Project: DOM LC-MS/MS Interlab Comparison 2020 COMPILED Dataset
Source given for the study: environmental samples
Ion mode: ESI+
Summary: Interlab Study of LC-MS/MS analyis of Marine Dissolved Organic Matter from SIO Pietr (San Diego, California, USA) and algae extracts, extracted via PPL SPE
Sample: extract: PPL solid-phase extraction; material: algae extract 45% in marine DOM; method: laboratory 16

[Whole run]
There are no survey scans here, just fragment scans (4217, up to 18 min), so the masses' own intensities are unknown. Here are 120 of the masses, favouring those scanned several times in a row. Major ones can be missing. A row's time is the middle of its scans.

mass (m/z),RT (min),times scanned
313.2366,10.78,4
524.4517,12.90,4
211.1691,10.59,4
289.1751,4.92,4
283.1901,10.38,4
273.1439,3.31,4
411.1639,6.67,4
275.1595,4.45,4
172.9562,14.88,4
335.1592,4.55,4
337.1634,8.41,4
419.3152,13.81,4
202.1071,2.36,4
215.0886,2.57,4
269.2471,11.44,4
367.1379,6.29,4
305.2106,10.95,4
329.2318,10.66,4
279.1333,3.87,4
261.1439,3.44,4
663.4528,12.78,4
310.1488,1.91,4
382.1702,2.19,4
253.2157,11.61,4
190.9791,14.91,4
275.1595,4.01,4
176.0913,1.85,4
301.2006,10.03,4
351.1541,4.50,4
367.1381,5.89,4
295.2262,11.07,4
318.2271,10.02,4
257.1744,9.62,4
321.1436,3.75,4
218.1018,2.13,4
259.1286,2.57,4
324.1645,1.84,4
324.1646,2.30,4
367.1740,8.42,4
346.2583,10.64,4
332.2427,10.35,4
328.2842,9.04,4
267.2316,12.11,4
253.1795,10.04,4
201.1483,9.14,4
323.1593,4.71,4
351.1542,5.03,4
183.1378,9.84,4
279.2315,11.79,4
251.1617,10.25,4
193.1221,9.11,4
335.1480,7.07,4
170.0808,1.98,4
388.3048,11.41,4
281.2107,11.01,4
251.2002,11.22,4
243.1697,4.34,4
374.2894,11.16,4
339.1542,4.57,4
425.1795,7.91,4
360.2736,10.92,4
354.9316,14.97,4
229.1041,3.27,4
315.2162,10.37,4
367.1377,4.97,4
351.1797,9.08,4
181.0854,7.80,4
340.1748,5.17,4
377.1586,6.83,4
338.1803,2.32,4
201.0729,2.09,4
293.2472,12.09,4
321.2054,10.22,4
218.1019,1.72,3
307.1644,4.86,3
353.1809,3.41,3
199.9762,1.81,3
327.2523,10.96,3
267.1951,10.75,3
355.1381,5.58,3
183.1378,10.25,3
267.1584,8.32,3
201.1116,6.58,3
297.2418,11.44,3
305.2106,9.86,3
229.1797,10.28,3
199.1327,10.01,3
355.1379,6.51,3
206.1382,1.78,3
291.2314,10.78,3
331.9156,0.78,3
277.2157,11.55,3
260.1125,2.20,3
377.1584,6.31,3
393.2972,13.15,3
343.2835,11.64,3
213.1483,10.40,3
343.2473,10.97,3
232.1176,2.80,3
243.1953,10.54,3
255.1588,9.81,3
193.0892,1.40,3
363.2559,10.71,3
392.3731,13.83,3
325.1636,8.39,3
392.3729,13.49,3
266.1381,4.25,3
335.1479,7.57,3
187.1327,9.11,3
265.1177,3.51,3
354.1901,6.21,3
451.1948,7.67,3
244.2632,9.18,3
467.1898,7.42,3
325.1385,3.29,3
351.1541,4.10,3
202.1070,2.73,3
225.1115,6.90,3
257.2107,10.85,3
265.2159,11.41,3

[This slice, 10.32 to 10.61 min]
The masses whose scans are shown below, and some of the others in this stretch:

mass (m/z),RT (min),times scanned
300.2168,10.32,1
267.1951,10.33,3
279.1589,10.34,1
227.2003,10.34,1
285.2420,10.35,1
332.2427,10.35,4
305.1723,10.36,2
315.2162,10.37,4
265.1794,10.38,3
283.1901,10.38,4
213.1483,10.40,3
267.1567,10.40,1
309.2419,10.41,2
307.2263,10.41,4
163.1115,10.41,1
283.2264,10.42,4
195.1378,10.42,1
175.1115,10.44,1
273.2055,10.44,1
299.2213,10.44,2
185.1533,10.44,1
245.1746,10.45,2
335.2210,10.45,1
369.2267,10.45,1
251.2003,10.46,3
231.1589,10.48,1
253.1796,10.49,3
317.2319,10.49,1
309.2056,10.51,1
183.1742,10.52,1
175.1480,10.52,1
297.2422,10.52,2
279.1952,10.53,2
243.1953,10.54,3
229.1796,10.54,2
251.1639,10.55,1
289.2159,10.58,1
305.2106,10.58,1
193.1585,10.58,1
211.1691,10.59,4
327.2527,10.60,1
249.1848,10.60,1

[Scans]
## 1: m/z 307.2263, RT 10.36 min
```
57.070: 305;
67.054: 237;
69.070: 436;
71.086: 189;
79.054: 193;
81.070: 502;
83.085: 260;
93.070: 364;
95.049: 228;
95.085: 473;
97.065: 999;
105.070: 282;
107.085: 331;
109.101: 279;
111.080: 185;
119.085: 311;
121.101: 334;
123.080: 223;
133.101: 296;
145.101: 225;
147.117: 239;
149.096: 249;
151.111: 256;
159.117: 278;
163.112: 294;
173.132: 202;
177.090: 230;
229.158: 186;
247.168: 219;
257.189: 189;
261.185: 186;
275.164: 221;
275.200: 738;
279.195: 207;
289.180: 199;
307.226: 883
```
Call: Composition C19H31O3+; not identified further. Confidence 1.00.
Peak assignments: m/z 57.070 C4H9+; m/z 67.054 C5H7+; m/z 69.070 C5H9+; m/z 71.086 C5H11+; m/z 79.054 C6H7+; m/z 81.070 C6H9+; m/z 83.085 C6H11+; m/z 93.070 C7H9+; m/z 95.049 C6H7O+; m/z 95.085 C7H11+; m/z 97.065 C6H9O+; m/z 105.070 C8H9+; m/z 107.085 C8H11+; m/z 109.101 C8H13+; m/z 111.080 C7H11O+; m/z 119.085 C9H11+; m/z 121.101 C9H13+; m/z 123.080 C8H11O+; m/z 133.101 C10H13+; m/z 145.101 C11H13+; m/z 147.117 C11H15+; m/z 149.096 C10H13O+; m/z 151.111 C10H15O+; m/z 159.117 C12H15+; m/z 163.112 C11H15O+; m/z 173.132 C13H17+; m/z 177.090 C11H13O2+; m/z 229.158 C16H21O+; m/z 247.168 C16H23O2+ (loss of C3H8O); m/z 257.189 C18H25O+; m/z 261.185 C17H25O2+ (loss of C2H6O); m/z 275.200 C18H27O2+ (loss of CH4O); m/z 279.195 C17H27O3+ (loss of C2H4); m/z 307.226 C19H31O3+ precursor

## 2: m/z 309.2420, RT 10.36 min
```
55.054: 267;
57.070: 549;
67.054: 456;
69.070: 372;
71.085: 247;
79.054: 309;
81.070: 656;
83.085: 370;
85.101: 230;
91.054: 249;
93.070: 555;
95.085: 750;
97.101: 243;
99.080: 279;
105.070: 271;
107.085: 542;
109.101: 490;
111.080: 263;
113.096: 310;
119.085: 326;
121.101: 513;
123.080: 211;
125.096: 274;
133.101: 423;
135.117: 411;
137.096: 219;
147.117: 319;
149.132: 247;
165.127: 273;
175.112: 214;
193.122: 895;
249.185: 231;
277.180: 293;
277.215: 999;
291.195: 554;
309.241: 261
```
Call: Composition C19H33O3+; not identified further. Confidence 1.00.
Peak assignments: m/z 55.054 C4H7+; m/z 57.070 C4H9+; m/z 67.054 C5H7+; m/z 69.070 C5H9+; m/z 71.085 C5H11+; m/z 79.054 C6H7+; m/z 81.070 C6H9+; m/z 83.085 C6H11+; m/z 85.101 C6H13+; m/z 91.054 C7H7+; m/z 93.070 C7H9+; m/z 95.085 C7H11+; m/z 97.101 C7H13+; m/z 99.080 C6H11O+; m/z 105.070 C8H9+; m/z 107.085 C8H11+; m/z 109.101 C8H13+; m/z 111.080 C7H11O+; m/z 113.096 C7H13O+; m/z 119.085 C9H11+; m/z 121.101 C9H13+; m/z 123.080 C8H11O+; m/z 125.096 C8H13O+; m/z 133.101 C10H13+; m/z 135.117 C10H15+; m/z 137.096 C9H13O+; m/z 147.117 C11H15+; m/z 149.132 C11H17+; m/z 165.127 C11H17O+; m/z 193.122 C12H17O2+; m/z 249.185 C16H25O2+ (loss of C3H8O); m/z 277.215 C18H29O2+ (loss of CH4O); m/z 309.241 C19H33O3+ precursor

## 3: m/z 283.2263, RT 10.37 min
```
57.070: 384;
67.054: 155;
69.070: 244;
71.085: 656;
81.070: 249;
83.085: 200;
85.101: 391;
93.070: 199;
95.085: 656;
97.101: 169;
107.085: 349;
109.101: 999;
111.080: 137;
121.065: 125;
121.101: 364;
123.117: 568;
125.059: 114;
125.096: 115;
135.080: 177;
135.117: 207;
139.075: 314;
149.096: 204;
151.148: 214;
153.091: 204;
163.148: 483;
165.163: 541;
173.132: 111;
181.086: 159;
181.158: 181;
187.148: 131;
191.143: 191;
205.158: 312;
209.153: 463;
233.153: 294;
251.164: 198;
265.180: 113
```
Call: Tentative composition C17H31O3+. Confidence 0.88.
Peak assignments: m/z 57.070 C4H9+; m/z 67.054 C5H7+; m/z 69.070 C5H9+; m/z 71.085 C5H11+; m/z 81.070 C6H9+; m/z 83.085 C6H11+; m/z 85.101 C6H13+; m/z 93.070 C7H9+; m/z 95.085 C7H11+; m/z 97.101 C7H13+; m/z 107.085 C8H11+; m/z 109.101 C8H13+; m/z 111.080 C7H11O+; m/z 121.065 C8H9O+; m/z 121.101 C9H13+; m/z 123.117 C9H15+; m/z 125.059 C7H9O2+; m/z 125.096 C8H13O+; m/z 135.080 C9H11O+; m/z 135.117 C10H15+; m/z 139.075 C8H11O2+; m/z 149.096 C10H13O+; m/z 151.148 C11H19+; m/z 153.091 C9H13O2+; m/z 163.148 C12H19+; m/z 165.163 C12H21+; m/z 181.158 C12H21O+; m/z 187.148 C14H19+; m/z 205.158 C14H21O+; m/z 209.153 C13H21O2+ (loss of C4H10O)

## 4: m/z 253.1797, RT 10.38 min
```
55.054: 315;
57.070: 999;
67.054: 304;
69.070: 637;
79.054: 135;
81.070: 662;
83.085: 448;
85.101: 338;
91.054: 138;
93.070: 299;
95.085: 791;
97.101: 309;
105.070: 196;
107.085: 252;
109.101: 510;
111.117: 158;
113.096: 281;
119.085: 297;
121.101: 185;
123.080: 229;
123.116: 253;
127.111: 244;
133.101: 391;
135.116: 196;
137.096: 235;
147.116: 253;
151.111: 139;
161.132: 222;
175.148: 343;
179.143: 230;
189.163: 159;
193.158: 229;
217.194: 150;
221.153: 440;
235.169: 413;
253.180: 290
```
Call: Composition C15H25O3+; not identified further. Confidence 1.00.
Peak assignments: m/z 55.054 C4H7+; m/z 57.070 C4H9+; m/z 67.054 C5H7+; m/z 69.070 C5H9+; m/z 79.054 C6H7+; m/z 81.070 C6H9+; m/z 83.085 C6H11+; m/z 85.101 C6H13+; m/z 91.054 C7H7+; m/z 93.070 C7H9+; m/z 95.085 C7H11+; m/z 97.101 C7H13+; m/z 105.070 C8H9+; m/z 107.085 C8H11+; m/z 109.101 C8H13+; m/z 111.117 C8H15+; m/z 113.096 C7H13O+; m/z 119.085 C9H11+; m/z 121.101 C9H13+; m/z 123.080 C8H11O+; m/z 123.116 C9H15+; m/z 127.111 C8H15O+; m/z 133.101 C10H13+; m/z 135.116 C10H15+; m/z 137.096 C9H13O+; m/z 147.116 C11H15+; m/z 151.111 C10H15O+; m/z 161.132 C12H17+ (loss of C3H8O3); m/z 175.148 C13H19+ (loss of C2H6O3); m/z 179.143 C12H19O+ (loss of C3H6O2); m/z 189.163 C14H21+ (loss of CH2O2 + H2O); m/z 193.158 C13H21O+ (loss of C2H4O2); m/z 221.153 C14H21O2+ (loss of CH4O); m/z 235.169 C15H23O2+ (loss of H2O); m/z 253.180 C15H25O3+ precursor

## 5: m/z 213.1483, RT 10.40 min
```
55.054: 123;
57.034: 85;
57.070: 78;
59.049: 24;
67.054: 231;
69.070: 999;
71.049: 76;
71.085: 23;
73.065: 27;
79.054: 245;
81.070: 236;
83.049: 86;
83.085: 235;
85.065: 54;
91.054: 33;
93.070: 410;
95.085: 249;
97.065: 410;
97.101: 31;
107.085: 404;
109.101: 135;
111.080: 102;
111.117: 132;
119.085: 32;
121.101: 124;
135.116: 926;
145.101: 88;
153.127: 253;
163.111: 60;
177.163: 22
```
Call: Composition C12H21O3+; not identified further. Confidence 1.00.
Peak assignments: m/z 55.054 C4H7+; m/z 57.034 C3H5O+; m/z 57.070 C4H9+; m/z 67.054 C5H7+; m/z 69.070 C5H9+; m/z 71.049 C4H7O+; m/z 79.054 C6H7+; m/z 81.070 C6H9+; m/z 83.049 C5H7O+; m/z 83.085 C6H11+; m/z 85.065 C5H9O+; m/z 93.070 C7H9+; m/z 95.085 C7H11+; m/z 97.065 C6H9O+; m/z 107.085 C8H11+; m/z 109.101 C8H13+; m/z 111.080 C7H11O+; m/z 111.117 C8H15+; m/z 121.101 C9H13+ (loss of C3H8O3); m/z 135.116 C10H15+ (loss of C2H6O3); m/z 145.101 C11H13+; m/z 153.127 C10H17O+ (loss of C2H4O2); m/z 163.111 C11H15O+

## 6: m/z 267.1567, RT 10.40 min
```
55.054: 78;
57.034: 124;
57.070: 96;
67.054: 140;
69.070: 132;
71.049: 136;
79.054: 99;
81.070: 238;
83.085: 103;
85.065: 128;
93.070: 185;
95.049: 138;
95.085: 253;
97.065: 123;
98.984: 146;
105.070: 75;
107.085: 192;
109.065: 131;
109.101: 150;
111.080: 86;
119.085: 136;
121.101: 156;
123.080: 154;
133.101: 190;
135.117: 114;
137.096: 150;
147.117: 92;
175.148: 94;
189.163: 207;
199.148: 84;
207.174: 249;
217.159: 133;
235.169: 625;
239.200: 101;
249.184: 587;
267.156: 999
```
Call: Composition C13H24NaO4+; not identified further. This ion alone may not settle the call. Confidence 0.91.
Peak assignments: m/z 55.054 C4H7+; m/z 57.034 C3H5O+; m/z 57.070 C4H9+; m/z 67.054 C5H7+; m/z 69.070 C5H9+; m/z 71.049 C4H7O+; m/z 79.054 C6H7+; m/z 81.070 C6H9+; m/z 83.085 C6H11+; m/z 85.065 C5H9O+; m/z 93.070 C7H9+; m/z 95.049 C6H7O+; m/z 95.085 C7H11+; m/z 97.065 C6H9O+; m/z 105.070 C8H9+; m/z 107.085 C8H11+; m/z 109.065 C7H9O+; m/z 109.101 C8H13+; m/z 111.080 C7H11O+; m/z 119.085 C9H11+; m/z 121.101 C9H13+; m/z 123.080 C8H11O+; m/z 133.101 C10H13+; m/z 135.117 C10H15+; m/z 137.096 C9H13O+; m/z 147.117 C11H15+; m/z 175.148 C13H19+; m/z 267.156 C13H24NaO4+ precursor

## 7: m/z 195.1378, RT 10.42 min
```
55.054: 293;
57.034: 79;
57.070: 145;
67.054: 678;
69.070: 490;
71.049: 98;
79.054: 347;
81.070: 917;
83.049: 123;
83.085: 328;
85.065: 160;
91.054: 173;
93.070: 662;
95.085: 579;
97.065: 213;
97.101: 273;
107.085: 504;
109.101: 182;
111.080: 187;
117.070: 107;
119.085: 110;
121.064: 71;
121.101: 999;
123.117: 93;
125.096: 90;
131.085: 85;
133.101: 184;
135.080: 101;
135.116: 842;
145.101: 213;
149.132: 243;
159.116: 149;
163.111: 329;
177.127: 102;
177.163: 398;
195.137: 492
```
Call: Composition C12H19O2+; not identified further. Confidence 1.00.
Peak assignments: m/z 55.054 C4H7+; m/z 57.034 C3H5O+; m/z 57.070 C4H9+; m/z 67.054 C5H7+; m/z 69.070 C5H9+; m/z 71.049 C4H7O+; m/z 79.054 C6H7+; m/z 81.070 C6H9+; m/z 83.049 C5H7O+; m/z 83.085 C6H11+; m/z 85.065 C5H9O+; m/z 91.054 C7H7+; m/z 93.070 C7H9+; m/z 95.085 C7H11+; m/z 97.065 C6H9O+ (loss of C6H10O); m/z 97.101 C7H13+ (loss of C5H6O2); m/z 107.085 C8H11+ (loss of C4H8O2); m/z 109.101 C8H13+ (loss of C4H6O2); m/z 111.080 C7H11O+ (loss of C5H8O); m/z 117.070 C9H9+; m/z 119.085 C9H11+ (loss of C3H8O2); m/z 121.064 C8H9O+ (loss of C4H10O); m/z 121.101 C9H13+ (loss of C3H6O2); m/z 123.117 C9H15+ (loss of C3H4O2); m/z 125.096 C8H13O+ (loss of C4H6O); m/z 131.085 C10H11+; m/z 133.101 C10H13+ (loss of C2H6O2); m/z 135.080 C9H11O+ (loss of C3H8O); m/z 135.116 C10H15+ (loss of C2H4O2); m/z 145.101 C11H13+; m/z 149.132 C11H17+ (loss of CH2O2); m/z 159.116 C12H15+ (loss of 2 H2O); m/z 163.111 C11H15O+ (loss of CH4O); m/z 177.127 C12H17O+ (loss of H2O); m/z 195.137 C12H19O2+ precursor

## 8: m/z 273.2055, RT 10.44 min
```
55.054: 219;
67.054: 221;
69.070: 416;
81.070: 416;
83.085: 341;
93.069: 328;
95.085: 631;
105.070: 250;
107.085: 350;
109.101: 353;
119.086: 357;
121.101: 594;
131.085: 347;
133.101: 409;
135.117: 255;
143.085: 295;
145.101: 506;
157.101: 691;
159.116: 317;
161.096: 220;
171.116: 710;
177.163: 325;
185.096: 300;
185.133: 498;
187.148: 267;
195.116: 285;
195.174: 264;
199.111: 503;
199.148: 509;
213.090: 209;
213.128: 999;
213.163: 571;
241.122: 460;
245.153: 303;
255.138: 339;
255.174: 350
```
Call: Tentative composition C15H29O4+. Confidence 0.54.
Peak assignments: m/z 55.054 C4H7+; m/z 67.054 C5H7+; m/z 69.070 C5H9+; m/z 81.070 C6H9+; m/z 83.085 C6H11+; m/z 93.069 C7H9+; m/z 95.085 C7H11+; m/z 105.070 C8H9+; m/z 107.085 C8H11+; m/z 109.101 C8H13+; m/z 119.086 C9H11+; m/z 121.101 C9H13+; m/z 131.085 C10H11+; m/z 133.101 C10H13+; m/z 135.117 C10H15+; m/z 143.085 C11H11+; m/z 145.101 C11H13+; m/z 157.101 C12H13+; m/z 159.116 C12H15+; m/z 171.116 C13H15+; m/z 177.163 C13H21+; m/z 185.133 C14H17+; m/z 187.148 C14H19+; m/z 195.174 C13H23O+ (loss of C2H6O3)

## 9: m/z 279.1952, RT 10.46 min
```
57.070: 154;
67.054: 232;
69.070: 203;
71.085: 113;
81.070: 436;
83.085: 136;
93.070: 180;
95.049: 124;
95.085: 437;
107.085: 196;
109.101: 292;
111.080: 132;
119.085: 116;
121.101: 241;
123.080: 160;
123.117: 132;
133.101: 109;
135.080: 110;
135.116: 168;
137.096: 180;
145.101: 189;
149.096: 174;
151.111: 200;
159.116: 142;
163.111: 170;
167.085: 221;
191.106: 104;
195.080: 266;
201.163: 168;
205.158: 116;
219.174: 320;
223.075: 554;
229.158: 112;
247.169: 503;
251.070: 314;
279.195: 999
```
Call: Composition C17H27O3+; not identified further. Confidence 1.00.
Peak assignments: m/z 57.070 C4H9+; m/z 67.054 C5H7+; m/z 69.070 C5H9+; m/z 71.085 C5H11+; m/z 81.070 C6H9+; m/z 83.085 C6H11+; m/z 93.070 C7H9+; m/z 95.049 C6H7O+; m/z 95.085 C7H11+; m/z 107.085 C8H11+; m/z 109.101 C8H13+; m/z 111.080 C7H11O+; m/z 119.085 C9H11+; m/z 121.101 C9H13+; m/z 123.080 C8H11O+; m/z 123.117 C9H15+; m/z 133.101 C10H13+; m/z 135.080 C9H11O+; m/z 135.116 C10H15+; m/z 137.096 C9H13O+; m/z 145.101 C11H13+; m/z 149.096 C10H13O+; m/z 151.111 C10H15O+; m/z 159.116 C12H15+; m/z 163.111 C11H15O+; m/z 191.106 C12H15O2+ (loss of C5H12O); m/z 201.163 C15H21+ (loss of C2H6O3); m/z 205.158 C14H21O+ (loss of C3H6O2); m/z 219.174 C15H23O+ (loss of C2H4O2); m/z 229.158 C16H21O+; m/z 247.169 C16H23O2+ (loss of CH4O); m/z 279.195 C17H27O3+ precursor

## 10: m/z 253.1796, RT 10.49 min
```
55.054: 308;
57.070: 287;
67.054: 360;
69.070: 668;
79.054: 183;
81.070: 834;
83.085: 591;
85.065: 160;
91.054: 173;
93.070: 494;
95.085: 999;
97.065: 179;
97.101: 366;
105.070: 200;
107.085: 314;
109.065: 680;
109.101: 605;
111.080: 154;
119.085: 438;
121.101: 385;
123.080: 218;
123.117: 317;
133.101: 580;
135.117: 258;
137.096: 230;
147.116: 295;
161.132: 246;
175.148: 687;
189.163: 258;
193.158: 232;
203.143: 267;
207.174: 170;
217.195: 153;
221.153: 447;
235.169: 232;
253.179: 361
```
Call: Composition C15H25O3+; not identified further. Confidence 1.00.
Peak assignments: m/z 55.054 C4H7+; m/z 57.070 C4H9+; m/z 67.054 C5H7+; m/z 69.070 C5H9+; m/z 79.054 C6H7+; m/z 81.070 C6H9+; m/z 83.085 C6H11+; m/z 85.065 C5H9O+; m/z 91.054 C7H7+; m/z 93.070 C7H9+; m/z 95.085 C7H11+; m/z 97.065 C6H9O+; m/z 97.101 C7H13+; m/z 105.070 C8H9+; m/z 107.085 C8H11+; m/z 109.065 C7H9O+; m/z 109.101 C8H13+; m/z 111.080 C7H11O+; m/z 119.085 C9H11+; m/z 121.101 C9H13+; m/z 123.080 C8H11O+; m/z 123.117 C9H15+; m/z 133.101 C10H13+; m/z 135.117 C10H15+; m/z 137.096 C9H13O+; m/z 147.116 C11H15+; m/z 161.132 C12H17+ (loss of C3H8O3); m/z 175.148 C13H19+ (loss of C2H6O3); m/z 189.163 C14H21+ (loss of CH2O2 + H2O); m/z 193.158 C13H21O+ (loss of C2H4O2); m/z 203.143 C14H19O+; m/z 207.174 C14H23O+ (loss of CH2O2); m/z 221.153 C14H21O2+ (loss of CH4O); m/z 235.169 C15H23O2+ (loss of H2O); m/z 253.179 C15H25O3+ precursor

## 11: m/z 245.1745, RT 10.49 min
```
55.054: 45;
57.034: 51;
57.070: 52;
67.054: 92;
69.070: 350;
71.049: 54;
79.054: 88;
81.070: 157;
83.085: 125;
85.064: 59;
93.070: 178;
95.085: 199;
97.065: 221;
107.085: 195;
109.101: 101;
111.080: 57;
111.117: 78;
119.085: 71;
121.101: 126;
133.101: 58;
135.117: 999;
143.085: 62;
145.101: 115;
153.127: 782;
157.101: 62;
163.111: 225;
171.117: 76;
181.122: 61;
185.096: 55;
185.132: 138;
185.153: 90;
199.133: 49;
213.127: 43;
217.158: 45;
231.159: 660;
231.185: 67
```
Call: C13H25O4+; most likely C13H24O4 as [M+H]+. No structure assigned. Confidence 0.98.
Candidates for C13H24O4 [M+H]+, with the chance of each: 0.14 Dimethyl undecanedioate, COC(=O)CCCCCCCCCC(=O)OC; 0.04 12-methoxy-12-oxododecanoic acid, COC(=O)CCCCCCCCCCC(=O)O; 0.82 none of these
Peak assignments: m/z 55.054 C4H7+; m/z 57.034 C3H5O+; m/z 57.070 C4H9+; m/z 67.054 C5H7+; m/z 69.070 C5H9+; m/z 71.049 C4H7O+; m/z 79.054 C6H7+; m/z 81.070 C6H9+; m/z 83.085 C6H11+; m/z 85.064 C5H9O+; m/z 93.070 C7H9+; m/z 95.085 C7H11+; m/z 97.065 C6H9O+; m/z 107.085 C8H11+; m/z 109.101 C8H13+; m/z 111.080 C7H11O+; m/z 111.117 C8H15+; m/z 119.085 C9H11+; m/z 121.101 C9H13+; m/z 133.101 C10H13+; m/z 135.117 C10H15+; m/z 143.085 C11H11+; m/z 145.101 C11H13+; m/z 153.127 C10H17O+ (loss of C3H8O3); m/z 157.101 C12H13+; m/z 163.111 C11H15O+; m/z 181.122 C11H17O2+; m/z 185.153 C11H21O2+ (loss of C2H4O2); m/z 199.133 C11H19O3+ (loss of C2H6O); m/z 231.159 C12H23O4+ (loss of CH2)

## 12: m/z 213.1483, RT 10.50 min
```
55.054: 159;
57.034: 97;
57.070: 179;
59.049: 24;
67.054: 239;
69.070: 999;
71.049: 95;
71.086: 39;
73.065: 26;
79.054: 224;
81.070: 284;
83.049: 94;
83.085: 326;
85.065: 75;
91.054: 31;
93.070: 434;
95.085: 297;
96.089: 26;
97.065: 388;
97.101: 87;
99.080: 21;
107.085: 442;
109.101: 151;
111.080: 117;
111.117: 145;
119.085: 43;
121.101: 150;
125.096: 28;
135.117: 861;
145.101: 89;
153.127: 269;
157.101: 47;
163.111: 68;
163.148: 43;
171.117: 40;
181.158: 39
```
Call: Composition C12H21O3+; not identified further. Confidence 1.00.
Peak assignments: m/z 55.054 C4H7+; m/z 57.034 C3H5O+; m/z 57.070 C4H9+; m/z 67.054 C5H7+; m/z 69.070 C5H9+; m/z 71.049 C4H7O+; m/z 79.054 C6H7+; m/z 81.070 C6H9+; m/z 83.049 C5H7O+; m/z 83.085 C6H11+; m/z 85.065 C5H9O+; m/z 93.070 C7H9+; m/z 95.085 C7H11+; m/z 97.065 C6H9O+; m/z 97.101 C7H13+; m/z 107.085 C8H11+; m/z 109.101 C8H13+; m/z 111.080 C7H11O+; m/z 111.117 C8H15+; m/z 119.085 C9H11+; m/z 121.101 C9H13+ (loss of C3H8O3); m/z 135.117 C10H15+ (loss of C2H6O3); m/z 145.101 C11H13+; m/z 153.127 C10H17O+ (loss of C2H4O2); m/z 163.111 C11H15O+

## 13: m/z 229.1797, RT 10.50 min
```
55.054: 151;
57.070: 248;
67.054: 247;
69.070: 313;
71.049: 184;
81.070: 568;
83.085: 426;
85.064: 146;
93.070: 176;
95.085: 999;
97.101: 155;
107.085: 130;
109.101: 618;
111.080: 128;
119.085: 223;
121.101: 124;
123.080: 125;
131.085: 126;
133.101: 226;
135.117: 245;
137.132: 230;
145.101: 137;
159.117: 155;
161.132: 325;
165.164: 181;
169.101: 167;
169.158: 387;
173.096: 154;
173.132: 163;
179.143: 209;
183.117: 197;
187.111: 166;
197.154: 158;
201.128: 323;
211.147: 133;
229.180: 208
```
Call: Composition C13H25O3+; not identified further. Confidence 1.00.
Peak assignments: m/z 55.054 C4H7+; m/z 57.070 C4H9+; m/z 67.054 C5H7+; m/z 69.070 C5H9+; m/z 71.049 C4H7O+; m/z 81.070 C6H9+; m/z 83.085 C6H11+; m/z 85.064 C5H9O+; m/z 93.070 C7H9+; m/z 95.085 C7H11+; m/z 97.101 C7H13+; m/z 107.085 C8H11+; m/z 109.101 C8H13+; m/z 111.080 C7H11O+; m/z 119.085 C9H11+; m/z 121.101 C9H13+; m/z 123.080 C8H11O+; m/z 131.085 C10H11+; m/z 133.101 C10H13+; m/z 135.117 C10H15+; m/z 137.132 C10H17+ (loss of C3H8O3); m/z 145.101 C11H13+; m/z 159.117 C12H15+; m/z 161.132 C12H17+; m/z 165.164 C12H21+ (loss of CH2O2 + H2O); m/z 169.158 C11H21O+ (loss of C2H4O2); m/z 179.143 C12H19O+; m/z 197.154 C12H21O2+ (loss of CH4O); m/z 229.180 C13H25O3+ precursor

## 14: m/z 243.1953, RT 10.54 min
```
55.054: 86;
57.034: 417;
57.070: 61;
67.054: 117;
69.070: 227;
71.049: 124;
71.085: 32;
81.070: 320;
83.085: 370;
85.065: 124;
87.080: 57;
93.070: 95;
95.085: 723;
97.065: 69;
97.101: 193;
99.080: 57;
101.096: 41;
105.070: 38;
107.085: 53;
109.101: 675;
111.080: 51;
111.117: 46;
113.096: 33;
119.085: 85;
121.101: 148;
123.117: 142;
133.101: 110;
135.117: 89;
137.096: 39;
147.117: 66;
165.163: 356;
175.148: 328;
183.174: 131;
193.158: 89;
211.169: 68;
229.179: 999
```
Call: C14H27O3+; most likely C14H26O3 as [M+H]+. No structure assigned. Confidence 0.99.
Candidates for C14H26O3 [M+H]+, with the chance of each: 0.14 methyl 11-oxotridecanoate, CCC(=O)CCCCCCCCCC(=O)OC; 0.86 none of these
Peak assignments: m/z 55.054 C4H7+; m/z 57.034 C3H5O+; m/z 57.070 C4H9+; m/z 67.054 C5H7+; m/z 69.070 C5H9+; m/z 71.049 C4H7O+; m/z 81.070 C6H9+; m/z 83.085 C6H11+; m/z 85.065 C5H9O+; m/z 87.080 C5H11O+; m/z 93.070 C7H9+; m/z 95.085 C7H11+; m/z 97.065 C6H9O+; m/z 97.101 C7H13+; m/z 99.080 C6H11O+; m/z 101.096 C6H13O+; m/z 107.085 C8H11+; m/z 109.101 C8H13+; m/z 111.080 C7H11O+; m/z 111.117 C8H15+; m/z 119.085 C9H11+; m/z 121.101 C9H13+; m/z 123.117 C9H15+; m/z 133.101 C10H13+; m/z 147.117 C11H15+; m/z 165.163 C12H21+ (loss of C2H6O3); m/z 175.148 C13H19+; m/z 183.174 C12H23O+ (loss of C2H4O2); m/z 193.158 C13H21O+; m/z 211.169 C13H23O2+ (loss of CH4O); m/z 229.179 C13H25O3+ (loss of CH2)

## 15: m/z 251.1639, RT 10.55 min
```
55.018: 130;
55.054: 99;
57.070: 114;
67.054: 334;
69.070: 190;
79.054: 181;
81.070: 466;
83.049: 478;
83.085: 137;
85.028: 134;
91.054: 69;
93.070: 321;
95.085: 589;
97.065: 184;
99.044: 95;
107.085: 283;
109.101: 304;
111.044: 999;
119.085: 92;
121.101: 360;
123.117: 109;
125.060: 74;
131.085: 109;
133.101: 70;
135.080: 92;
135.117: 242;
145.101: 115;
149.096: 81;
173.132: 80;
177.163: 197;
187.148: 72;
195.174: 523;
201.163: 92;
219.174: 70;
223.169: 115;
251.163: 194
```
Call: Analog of 4,4a-Dimethyl-6-prop-1-en-2-yl-1,3,4,5,6,7-hexahydronaphthalen-2-one (C=C(C)C1CC=C2CC(=O)CC(C)C2(C)C1); mass difference +31.9898, +O2. Formula C15H22O3, [M+H]+. The link is tentative.
Peak assignments: m/z 55.018 C3H3O+; m/z 55.054 C4H7+; m/z 57.070 C4H9+; m/z 67.054 C5H7+; m/z 69.070 C5H9+; m/z 79.054 C6H7+; m/z 81.070 C6H9+; m/z 83.049 C5H7O+; m/z 83.085 C6H11+; m/z 85.028 C4H5O2+; m/z 91.054 C7H7+; m/z 93.070 C7H9+; m/z 95.085 C7H11+; m/z 97.065 C6H9O+; m/z 99.044 C5H7O2+; m/z 107.085 C8H11+; m/z 109.101 C8H13+; m/z 111.044 C6H7O2+; m/z 119.085 C9H11+; m/z 121.101 C9H13+; m/z 123.117 C9H15+; m/z 125.060 C7H9O2+; m/z 131.085 C10H11+; m/z 133.101 C10H13+; m/z 135.080 C9H11O+; m/z 135.117 C10H15+; m/z 145.101 C11H13+; m/z 149.096 C10H13O+; m/z 173.132 C13H17+ (loss of C2H6O3); m/z 177.163 C13H21+ (loss of C2H2O3); m/z 251.163 C15H23O3+ precursor

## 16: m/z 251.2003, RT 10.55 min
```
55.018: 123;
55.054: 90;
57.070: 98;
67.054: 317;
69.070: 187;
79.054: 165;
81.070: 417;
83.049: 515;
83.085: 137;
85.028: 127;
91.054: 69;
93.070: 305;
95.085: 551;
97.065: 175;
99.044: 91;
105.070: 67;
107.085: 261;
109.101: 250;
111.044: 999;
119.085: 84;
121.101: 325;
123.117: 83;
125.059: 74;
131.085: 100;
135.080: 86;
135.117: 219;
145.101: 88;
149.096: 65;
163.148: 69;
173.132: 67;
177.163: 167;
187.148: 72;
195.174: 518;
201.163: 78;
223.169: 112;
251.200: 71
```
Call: Composition C16H27O2+; not identified further. Confidence 1.00.
Peak assignments: m/z 55.018 C3H3O+; m/z 55.054 C4H7+; m/z 57.070 C4H9+; m/z 67.054 C5H7+; m/z 69.070 C5H9+; m/z 79.054 C6H7+; m/z 81.070 C6H9+; m/z 83.049 C5H7O+; m/z 83.085 C6H11+; m/z 85.028 C4H5O2+; m/z 91.054 C7H7+; m/z 93.070 C7H9+; m/z 95.085 C7H11+; m/z 97.065 C6H9O+; m/z 99.044 C5H7O2+; m/z 105.070 C8H9+; m/z 107.085 C8H11+; m/z 109.101 C8H13+; m/z 111.044 C6H7O2+; m/z 119.085 C9H11+; m/z 121.101 C9H13+; m/z 123.117 C9H15+; m/z 125.059 C7H9O2+; m/z 131.085 C10H11+; m/z 135.080 C9H11O+; m/z 135.117 C10H15+; m/z 149.096 C10H13O+; m/z 163.148 C12H19+ (loss of C4H8O2); m/z 173.132 C13H17+; m/z 177.163 C13H21+ (loss of C3H6O2); m/z 187.148 C14H19+; m/z 195.174 C13H23O+ (loss of C3H4O); m/z 201.163 C15H21+; m/z 223.169 C14H23O2+ (loss of C2H4); m/z 251.200 C16H27O2+ precursor

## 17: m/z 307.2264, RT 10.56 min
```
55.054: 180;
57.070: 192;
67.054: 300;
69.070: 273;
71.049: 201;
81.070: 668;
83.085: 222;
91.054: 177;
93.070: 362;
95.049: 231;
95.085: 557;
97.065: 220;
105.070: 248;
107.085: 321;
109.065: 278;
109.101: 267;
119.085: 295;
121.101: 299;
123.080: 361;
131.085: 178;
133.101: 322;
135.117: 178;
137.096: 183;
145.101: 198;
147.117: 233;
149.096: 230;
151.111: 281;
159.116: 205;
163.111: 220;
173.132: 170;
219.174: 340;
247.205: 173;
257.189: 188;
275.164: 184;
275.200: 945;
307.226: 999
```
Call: Composition C19H31O3+; not identified further. Confidence 1.00.
Peak assignments: m/z 55.054 C4H7+; m/z 57.070 C4H9+; m/z 67.054 C5H7+; m/z 69.070 C5H9+; m/z 71.049 C4H7O+; m/z 81.070 C6H9+; m/z 83.085 C6H11+; m/z 91.054 C7H7+; m/z 93.070 C7H9+; m/z 95.049 C6H7O+; m/z 95.085 C7H11+; m/z 97.065 C6H9O+; m/z 105.070 C8H9+; m/z 107.085 C8H11+; m/z 109.065 C7H9O+; m/z 109.101 C8H13+; m/z 119.085 C9H11+; m/z 121.101 C9H13+; m/z 123.080 C8H11O+; m/z 131.085 C10H11+; m/z 133.101 C10H13+; m/z 135.117 C10H15+; m/z 137.096 C9H13O+; m/z 145.101 C11H13+; m/z 147.117 C11H15+; m/z 149.096 C10H13O+; m/z 151.111 C10H15O+; m/z 159.116 C12H15+; m/z 163.111 C11H15O+; m/z 173.132 C13H17+; m/z 219.174 C15H23O+ (loss of C4H8O2); m/z 247.205 C17H27O+ (loss of C2H4O2); m/z 257.189 C18H25O+; m/z 275.200 C18H27O2+ (loss of CH4O); m/z 307.226 C19H31O3+ precursor

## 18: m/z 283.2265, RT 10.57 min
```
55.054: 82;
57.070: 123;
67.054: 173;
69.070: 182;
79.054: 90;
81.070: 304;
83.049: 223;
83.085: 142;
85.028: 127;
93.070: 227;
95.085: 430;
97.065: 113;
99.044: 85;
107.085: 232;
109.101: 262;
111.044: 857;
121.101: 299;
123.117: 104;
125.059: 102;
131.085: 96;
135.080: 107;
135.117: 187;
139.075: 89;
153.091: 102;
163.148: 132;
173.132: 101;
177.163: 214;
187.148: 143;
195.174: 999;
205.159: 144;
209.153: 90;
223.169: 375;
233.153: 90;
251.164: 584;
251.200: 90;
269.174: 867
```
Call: Composition C17H31O3+; not identified further. Confidence 0.99.
Peak assignments: m/z 55.054 C4H7+; m/z 57.070 C4H9+; m/z 67.054 C5H7+; m/z 69.070 C5H9+; m/z 79.054 C6H7+; m/z 81.070 C6H9+; m/z 83.049 C5H7O+; m/z 83.085 C6H11+; m/z 85.028 C4H5O2+; m/z 93.070 C7H9+; m/z 95.085 C7H11+; m/z 97.065 C6H9O+; m/z 99.044 C5H7O2+; m/z 107.085 C8H11+; m/z 109.101 C8H13+; m/z 111.044 C6H7O2+; m/z 121.101 C9H13+; m/z 123.117 C9H15+; m/z 125.059 C7H9O2+; m/z 131.085 C10H11+; m/z 135.080 C9H11O+; m/z 135.117 C10H15+; m/z 139.075 C8H11O2+; m/z 153.091 C9H13O2+; m/z 163.148 C12H19+; m/z 177.163 C13H21+; m/z 187.148 C14H19+; m/z 195.174 C13H23O+ (loss of C4H8O2); m/z 205.159 C14H21O+; m/z 209.153 C13H21O2+ (loss of C4H10O); m/z 223.169 C14H23O2+ (loss of C3H8O); m/z 251.200 C16H27O2+ (loss of CH4O)

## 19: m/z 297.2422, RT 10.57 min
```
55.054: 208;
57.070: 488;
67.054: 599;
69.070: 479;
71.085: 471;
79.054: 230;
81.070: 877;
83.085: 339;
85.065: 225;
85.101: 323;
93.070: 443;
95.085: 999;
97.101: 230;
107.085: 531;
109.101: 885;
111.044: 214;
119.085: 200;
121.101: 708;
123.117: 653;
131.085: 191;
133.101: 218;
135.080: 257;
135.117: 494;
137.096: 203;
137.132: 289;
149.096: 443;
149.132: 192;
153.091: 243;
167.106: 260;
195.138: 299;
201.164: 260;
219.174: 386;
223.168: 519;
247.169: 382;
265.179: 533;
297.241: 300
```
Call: Composition C18H33O3+; not identified further. Confidence 1.00.
Peak assignments: m/z 55.054 C4H7+; m/z 57.070 C4H9+; m/z 67.054 C5H7+; m/z 69.070 C5H9+; m/z 71.085 C5H11+; m/z 79.054 C6H7+; m/z 81.070 C6H9+; m/z 83.085 C6H11+; m/z 85.065 C5H9O+; m/z 85.101 C6H13+; m/z 93.070 C7H9+; m/z 95.085 C7H11+; m/z 97.101 C7H13+; m/z 107.085 C8H11+; m/z 109.101 C8H13+; m/z 111.044 C6H7O2+; m/z 119.085 C9H11+; m/z 121.101 C9H13+; m/z 123.117 C9H15+; m/z 131.085 C10H11+; m/z 133.101 C10H13+; m/z 135.080 C9H11O+; m/z 135.117 C10H15+; m/z 137.096 C9H13O+; m/z 137.132 C10H17+; m/z 149.096 C10H13O+; m/z 149.132 C11H17+; m/z 153.091 C9H13O2+; m/z 167.106 C10H15O2+; m/z 195.138 C12H19O2+; m/z 201.164 C15H21+; m/z 219.174 C15H23O+; m/z 223.168 C14H23O2+ (loss of C4H10O); m/z 297.241 C18H33O3+ precursor

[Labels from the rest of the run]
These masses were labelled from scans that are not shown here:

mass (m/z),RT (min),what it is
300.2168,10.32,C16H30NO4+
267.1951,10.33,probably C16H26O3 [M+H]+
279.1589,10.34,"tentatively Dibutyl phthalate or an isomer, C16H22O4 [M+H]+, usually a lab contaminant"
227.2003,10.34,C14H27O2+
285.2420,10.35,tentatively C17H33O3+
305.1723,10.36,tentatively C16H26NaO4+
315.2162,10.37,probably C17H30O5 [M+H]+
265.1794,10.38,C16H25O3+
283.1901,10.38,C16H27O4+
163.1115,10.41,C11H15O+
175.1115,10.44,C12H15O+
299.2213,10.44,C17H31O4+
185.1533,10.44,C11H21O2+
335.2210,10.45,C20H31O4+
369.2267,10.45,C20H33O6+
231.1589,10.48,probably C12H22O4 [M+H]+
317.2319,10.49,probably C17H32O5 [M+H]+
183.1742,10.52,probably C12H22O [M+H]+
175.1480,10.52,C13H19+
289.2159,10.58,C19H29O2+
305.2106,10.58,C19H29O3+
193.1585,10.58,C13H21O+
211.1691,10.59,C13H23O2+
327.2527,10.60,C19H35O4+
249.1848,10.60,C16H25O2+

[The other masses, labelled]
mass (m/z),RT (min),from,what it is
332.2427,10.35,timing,probably [M+NH4]+ of the molecule that gives 315.2162 (C17H30O5)
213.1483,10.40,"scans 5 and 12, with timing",probably [M+H-H2O]+ of the molecule that gives 231.1589 (C12H22O4)
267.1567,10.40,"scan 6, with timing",probably [M+Na]+ of the molecule that gives 245.1746 (C13H24O4)
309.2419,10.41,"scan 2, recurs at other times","C19H33O3+ (perhaps background, or a peak's tail)"
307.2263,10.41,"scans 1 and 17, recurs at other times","C19H31O3+ (perhaps background, or a peak's tail)"
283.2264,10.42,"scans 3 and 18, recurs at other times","tentatively C17H31O3+ (perhaps background, or a peak's tail)"
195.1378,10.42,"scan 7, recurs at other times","C12H19O2+ (perhaps background, or a peak's tail)"
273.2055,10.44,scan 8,tentatively C15H29O4+
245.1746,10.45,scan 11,probably C13H24O4 [M+H]+
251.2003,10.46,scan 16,C16H27O2+
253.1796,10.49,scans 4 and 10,C15H25O3+
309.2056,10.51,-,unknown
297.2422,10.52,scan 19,C18H33O3+
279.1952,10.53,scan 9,C17H27O3+
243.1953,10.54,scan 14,probably C14H26O3 [M+H]+
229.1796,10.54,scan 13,C13H25O3+
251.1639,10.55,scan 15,probably C15H22O3 [M+H]+

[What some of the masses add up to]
- At 10.37 min, 2 masses probably come from one molecule, C17H30O5: 315.2162 [M+H]+ and 332.2427 [M+NH4]+.
- At 10.45 min, 2 masses probably come from one molecule, C13H24O4: 245.1746 [M+H]+ and 267.1567 [M+Na]+.
- At 10.48 min, 2 masses probably come from one molecule, C12H22O4: 231.1589 [M+H]+ and 213.1483 [M+H-H2O]+.